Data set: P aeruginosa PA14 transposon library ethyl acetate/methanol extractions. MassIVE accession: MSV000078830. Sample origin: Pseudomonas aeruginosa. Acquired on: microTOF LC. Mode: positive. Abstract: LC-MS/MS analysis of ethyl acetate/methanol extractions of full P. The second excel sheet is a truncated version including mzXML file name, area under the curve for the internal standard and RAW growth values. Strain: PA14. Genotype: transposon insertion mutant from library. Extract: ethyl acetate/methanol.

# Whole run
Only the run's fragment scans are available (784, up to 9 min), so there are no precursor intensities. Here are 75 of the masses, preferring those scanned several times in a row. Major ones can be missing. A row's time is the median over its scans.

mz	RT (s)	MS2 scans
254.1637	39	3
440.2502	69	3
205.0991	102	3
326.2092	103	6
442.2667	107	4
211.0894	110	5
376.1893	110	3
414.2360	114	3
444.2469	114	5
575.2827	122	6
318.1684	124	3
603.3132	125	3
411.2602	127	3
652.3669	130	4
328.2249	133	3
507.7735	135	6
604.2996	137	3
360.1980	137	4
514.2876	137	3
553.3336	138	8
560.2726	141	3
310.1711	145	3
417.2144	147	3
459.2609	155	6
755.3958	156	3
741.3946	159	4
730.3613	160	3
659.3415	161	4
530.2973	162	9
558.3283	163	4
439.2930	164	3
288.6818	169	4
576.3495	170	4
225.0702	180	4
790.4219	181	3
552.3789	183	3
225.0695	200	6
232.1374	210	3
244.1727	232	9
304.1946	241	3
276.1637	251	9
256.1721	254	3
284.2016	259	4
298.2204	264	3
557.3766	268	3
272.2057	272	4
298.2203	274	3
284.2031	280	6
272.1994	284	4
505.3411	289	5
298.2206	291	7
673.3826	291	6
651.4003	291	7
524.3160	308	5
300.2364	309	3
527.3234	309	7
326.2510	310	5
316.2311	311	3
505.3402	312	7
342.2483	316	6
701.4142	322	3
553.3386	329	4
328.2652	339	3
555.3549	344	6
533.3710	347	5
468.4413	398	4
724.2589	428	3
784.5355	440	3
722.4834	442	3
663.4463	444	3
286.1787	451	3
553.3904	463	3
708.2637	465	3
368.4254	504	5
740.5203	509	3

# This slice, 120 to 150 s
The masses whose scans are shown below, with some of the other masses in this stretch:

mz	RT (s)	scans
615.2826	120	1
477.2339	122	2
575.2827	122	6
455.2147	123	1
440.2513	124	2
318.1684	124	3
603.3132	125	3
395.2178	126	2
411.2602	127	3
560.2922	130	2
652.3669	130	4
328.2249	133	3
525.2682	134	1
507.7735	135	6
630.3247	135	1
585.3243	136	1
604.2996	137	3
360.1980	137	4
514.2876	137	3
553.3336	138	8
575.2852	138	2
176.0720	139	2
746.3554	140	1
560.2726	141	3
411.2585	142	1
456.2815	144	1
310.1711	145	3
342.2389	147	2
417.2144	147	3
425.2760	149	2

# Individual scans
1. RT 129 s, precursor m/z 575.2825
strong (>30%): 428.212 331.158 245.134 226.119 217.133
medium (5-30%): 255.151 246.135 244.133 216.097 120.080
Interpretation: Tentative composition C27H39N6O8+.
Structure candidates for C27H38N6O8 [M+H]+, most likely first: 0.31 NC(=O)CCC(NC(=O)C1CCCN1C(=O)C1CCCN1C(=O)C(N)Cc1ccccc1)C(=O)NC(CO)C(=O)O; 0.69 something else
Peak formulas, by exact mass: 120.080 C8H10N+; 216.097 C8H14N3O4+; 217.133 C13H17N2O+; 226.119 C10H16N3O3+; 244.133 C15H18NO2+; 255.151 C16H19N2O+

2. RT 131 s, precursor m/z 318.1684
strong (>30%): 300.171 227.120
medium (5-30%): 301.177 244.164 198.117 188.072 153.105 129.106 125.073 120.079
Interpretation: Tentative composition C18H24NO4+. This scan alone may not settle the call. Much of the strong signal is not assigned to this ion.

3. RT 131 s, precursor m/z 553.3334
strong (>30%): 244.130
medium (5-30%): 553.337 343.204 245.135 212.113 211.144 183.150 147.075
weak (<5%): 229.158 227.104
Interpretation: [M+H]+ of C26H44N6O7; a weak lead is CC(C)CC(N)C(=O)N1CCCC1C(=O)NC(C(=O)N1CCCC1C(=O)NC(CCC(N)=O)C(=O)O)C(C)C or something close to it.
Peak formulas, by exact mass: 147.075 C5H11N2O3+; 183.150 C10H19N2O+; 211.144 C11H19N2O2+; 229.158 C16H21O+; 553.337 C26H45N6O7+ (precursor)

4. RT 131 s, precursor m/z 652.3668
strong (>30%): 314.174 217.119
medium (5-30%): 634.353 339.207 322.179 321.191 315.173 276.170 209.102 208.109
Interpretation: Likely formula C30H49N7O9 ([M+H]+, ion C30H50N7O9+).
Structure candidates for C30H49N7O9 [M+H]+, most likely first: 0.13 CC(C)CC(NC(=O)C1CCCN1C(=O)C(N)CCC(N)=O)C(=O)N1CCCC1C(=O)N1CCCC1C(=O)NC(C(=O)O)C(C)O (in silico); 0.87 something else
Peak formulas, by exact mass: 634.353 C30H48N7O8+ (H2O lost)

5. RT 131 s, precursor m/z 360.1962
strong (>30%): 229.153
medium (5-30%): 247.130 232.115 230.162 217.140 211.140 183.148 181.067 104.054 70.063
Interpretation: Tentative composition C16H30N3O4S+.
Structure candidates for C16H29N3O4S [M+H]+, most likely first: 0.30 Met-Pro-Ile, CCC(C)C(NC(=O)C1CCCN1C(=O)C(N)CCSC)C(=O)O; 0.12 CSCCC(N)C(=O)N1CCC(C(=O)NC(C(=O)O)C(C)C)CC1; 0.06 Met-Pro-Leu, CSCCC(N)C(=O)N1CCCC1C(=O)NC(CC(C)C)C(=O)O; 0.52 something else
Peak formulas, by exact mass: 104.054 C4H10NS+; 181.067 C10H13OS+; 183.148 C10H19N2O+; 229.153 C11H21N2O3+; 232.115 C14H18NS+; 247.130 C15H19O3+

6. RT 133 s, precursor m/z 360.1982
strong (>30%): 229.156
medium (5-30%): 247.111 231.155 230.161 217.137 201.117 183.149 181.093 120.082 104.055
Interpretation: Tentative composition C16H30N3O4S+.
Structure candidates for C16H29N3O4S [M+H]+, most likely first: 0.21 Met-Pro-Ile, CCC(C)C(NC(=O)C1CCCN1C(=O)C(N)CCSC)C(=O)O; 0.17 CSCCC(N)C(=O)N1CCC(C(=O)NC(C(=O)O)C(C)C)CC1; 0.05 Met-Pro-Leu, CSCCC(N)C(=O)N1CCCC1C(=O)NC(CC(C)C)C(=O)O; 0.57 something else
Peak formulas, by exact mass: 104.055 C4H10NS+; 183.149 C10H19N2O+; 217.137 C10H21N2OS+; 229.156 C11H21N2O3+; 231.155 C11H23N2OS+; 247.111 C10H19N2O3S+

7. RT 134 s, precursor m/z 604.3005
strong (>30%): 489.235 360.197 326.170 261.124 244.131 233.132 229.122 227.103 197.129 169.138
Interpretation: Likely formula C29H41N5O9 ([M+H]+, ion C29H42N5O9+). Class: Polypeptides. This scan alone may not settle the call.
Structure candidates for C29H41N5O9 [M+H]+, most likely first: 0.37 beta-casochemotide-1, CC(C)C(NC(=O)C1CCCN1C(=O)C(N)Cc1ccc(O)cc1)C(=O)NC(CCC(=O)O)C(=O)N1CCCC1C(=O)O; 0.63 something else
Peak formulas, by exact mass: 197.129 C10H17N2O2+; 227.103 C10H15N2O4+; 229.122 C15H17O2+; 233.132 C18H17+; 261.124 C14H17N2O3+; 489.235 C24H33N4O7+

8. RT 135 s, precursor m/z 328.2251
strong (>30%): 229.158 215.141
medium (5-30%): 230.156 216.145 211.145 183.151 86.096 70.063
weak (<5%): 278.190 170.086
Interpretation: [M+H]+ of C16H29N3O4; a weak lead is Ile-Pro-Val, CCC(C)C(N)C(=O)N1CCCC1C(=O)NC(C(=O)O)C(C)C or something close to it. This scan alone may not settle the call.
Structure candidates for C16H29N3O4 [M+H]+, most likely first: 0.22 Ile-Pro-Val, CCC(C)C(N)C(=O)N1CCCC1C(=O)NC(C(=O)O)C(C)C; 0.10 Leu-Pro-Val, CC(C)CC(N)C(=O)N1CCCC1C(=O)NC(C(=O)O)C(C)C; 0.68 something else
Peak formulas, by exact mass: 86.096 C5H12N+; 183.151 C10H19N2O+; 211.145 C11H19N2O2+; 230.156 C15H20NO+

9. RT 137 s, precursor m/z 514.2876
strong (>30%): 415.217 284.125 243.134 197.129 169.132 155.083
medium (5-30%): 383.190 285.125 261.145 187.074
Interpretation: Likely formula C23H39N5O8 ([M+H]+, ion C23H40N5O8+). This scan alone may not settle the call.
Peak formulas, by exact mass: 155.083 C7H11N2O2+; 197.129 C10H17N2O2+; 243.134 C11H19N2O4+; 261.145 C11H21N2O5+; 284.125 C12H18N3O5+; 383.190 C17H27N4O6+; 415.217 C18H31N4O7+ (C5H9NO lost)

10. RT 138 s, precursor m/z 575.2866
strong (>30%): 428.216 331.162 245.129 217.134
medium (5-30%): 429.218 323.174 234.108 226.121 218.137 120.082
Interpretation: Likely NC(=O)CCC(NC(=O)C1CCCN1C(=O)C1CCCN1C(=O)C(N)Cc1ccccc1)C(=O)NC(CO)C(=O)O or a close isomer (C27H38N6O8, [M+H]+).
Peak formulas, by exact mass: 120.082 C8H10N+; 217.134 C13H17N2O+; 234.108 C8H16N3O5+; 245.129 C14H17N2O2+

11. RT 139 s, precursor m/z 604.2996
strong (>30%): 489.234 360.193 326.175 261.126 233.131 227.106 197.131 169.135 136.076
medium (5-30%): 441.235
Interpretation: Likely beta-casochemotide-1, CC(C)C(NC(=O)C1CCCN1C(=O)C(N)Cc1ccc(O)cc1)C(=O)NC(CCC(=O)O)C(=O)N1CCCC1C(=O)O or a close isomer (C29H41N5O9, [M+H]+).
Peak formulas, by exact mass: 136.076 C8H10NO+; 169.135 C9H17N2O+; 197.131 C15H17+; 227.106 C15H15O2+; 233.131 C18H17+; 489.234 C24H33N4O7+

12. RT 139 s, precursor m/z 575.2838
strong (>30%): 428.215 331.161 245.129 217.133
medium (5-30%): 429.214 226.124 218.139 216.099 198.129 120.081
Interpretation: Tentative composition C27H39N6O8+. This scan alone may not settle the call.
Structure candidates for C27H38N6O8 [M+H]+, most likely first: 0.34 NC(=O)CCC(NC(=O)C1CCCN1C(=O)C1CCCN1C(=O)C(N)Cc1ccccc1)C(=O)NC(CO)C(=O)O; 0.66 something else
Peak formulas, by exact mass: 120.081 C8H10N+; 198.129 C14H16N+; 217.133 C13H17N2O+; 226.124 C15H16NO+; 245.129 C14H17N2O2+; 429.214 C22H29N4O5+

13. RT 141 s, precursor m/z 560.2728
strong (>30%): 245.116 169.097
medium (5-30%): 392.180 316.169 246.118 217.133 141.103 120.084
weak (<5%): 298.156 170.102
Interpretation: Likely CC(N)C(=O)N1CCCC1C(=O)NC(Cc1ccccc1)C(=O)N1CCCC1C(=O)NC(CCC(=O)O)C(=O)O or a close isomer (C27H37N5O8, [M+H]+).
Peak formulas, by exact mass: 141.103 C7H13N2O+; 169.097 C8H13N2O2+; 217.133 C13H17N2O+

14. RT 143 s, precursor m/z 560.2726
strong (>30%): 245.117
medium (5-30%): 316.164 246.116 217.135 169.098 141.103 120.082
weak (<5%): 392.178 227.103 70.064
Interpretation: Likely CC(N)C(=O)N1CCCC1C(=O)NC(Cc1ccccc1)C(=O)N1CCCC1C(=O)NC(CCC(=O)O)C(=O)O or a close isomer (C27H37N5O8, [M+H]+).
Peak formulas, by exact mass: 120.082 C8H10N+; 141.103 C7H13N2O+; 169.098 C8H13N2O2+; 217.135 C13H17N2O+; 227.103 C10H15N2O4+; 245.117 C15H17O3+

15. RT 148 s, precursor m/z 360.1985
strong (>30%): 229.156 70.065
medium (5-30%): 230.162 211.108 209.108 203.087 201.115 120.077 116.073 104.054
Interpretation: Tentative composition C16H30N3O4S+. This scan alone may not settle the call.
Structure candidates for C16H29N3O4S [M+H]+, most likely first: 0.24 Met-Pro-Ile, CCC(C)C(NC(=O)C1CCCN1C(=O)C(N)CCSC)C(=O)O; 0.07 Met-Pro-Leu, CSCCC(N)C(=O)N1CCCC1C(=O)NC(CC(C)C)C(=O)O; 0.03 CSCCC(N)C(=O)N1CCC(C(=O)NC(C(=O)O)C(C)C)CC1; 0.66 something else
Peak formulas, by exact mass: 70.065 C4H8N+; 104.054 C4H10NS+; 120.077 C3H10N3O2+; 209.108 C14H13N2+; 211.108 C10H15N2O3+; 229.156 C11H21N2O3+

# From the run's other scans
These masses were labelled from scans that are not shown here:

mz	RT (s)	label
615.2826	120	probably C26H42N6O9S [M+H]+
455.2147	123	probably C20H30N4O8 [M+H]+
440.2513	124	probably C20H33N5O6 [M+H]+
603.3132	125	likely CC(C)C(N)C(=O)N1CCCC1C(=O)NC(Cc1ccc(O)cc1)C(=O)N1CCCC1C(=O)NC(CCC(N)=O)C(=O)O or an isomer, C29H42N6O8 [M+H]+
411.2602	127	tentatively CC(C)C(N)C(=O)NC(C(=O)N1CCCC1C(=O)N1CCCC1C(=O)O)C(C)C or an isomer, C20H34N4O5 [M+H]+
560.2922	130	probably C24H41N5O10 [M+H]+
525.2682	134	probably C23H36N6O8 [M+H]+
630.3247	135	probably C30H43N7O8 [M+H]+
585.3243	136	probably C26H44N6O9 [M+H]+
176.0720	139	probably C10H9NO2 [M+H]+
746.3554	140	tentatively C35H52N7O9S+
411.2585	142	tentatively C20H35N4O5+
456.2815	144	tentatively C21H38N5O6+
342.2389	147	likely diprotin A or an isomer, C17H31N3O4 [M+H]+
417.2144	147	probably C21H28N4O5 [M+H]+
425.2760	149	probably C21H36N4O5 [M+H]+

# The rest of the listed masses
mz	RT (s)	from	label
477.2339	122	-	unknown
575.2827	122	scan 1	tentatively C27H39N6O8+
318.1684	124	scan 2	tentatively C18H24NO4+ (the spectrum may be mixed)
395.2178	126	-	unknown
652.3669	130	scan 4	probably C30H49N7O9 [M+H]+
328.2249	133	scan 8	tentatively Ile-Pro-Val or an isomer, C16H29N3O4 [M+H]+
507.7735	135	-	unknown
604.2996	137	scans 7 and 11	likely beta-casochemotide-1 or an isomer, C29H41N5O9 [M+H]+
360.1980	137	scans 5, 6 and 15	tentatively C16H30N3O4S+
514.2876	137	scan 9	probably C23H39N5O8 [M+H]+
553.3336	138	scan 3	tentatively CC(C)CC(N)C(=O)N1CCCC1C(=O)NC(C(=O)N1CCCC1C(=O)NC(CCC(N)=O)C(=O)O)C(C)C or an isomer, C26H44N6O7 [M+H]+
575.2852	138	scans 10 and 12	likely NC(=O)CCC(NC(=O)C1CCCN1C(=O)C1CCCN1C(=O)C(N)Cc1ccccc1)C(=O)NC(CO)C(=O)O or an isomer, C27H38N6O8 [M+H]+
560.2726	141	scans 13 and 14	likely CC(N)C(=O)N1CCCC1C(=O)NC(Cc1ccccc1)C(=O)N1CCCC1C(=O)NC(CCC(=O)O)C(=O)O or an isomer, C27H37N5O8 [M+H]+
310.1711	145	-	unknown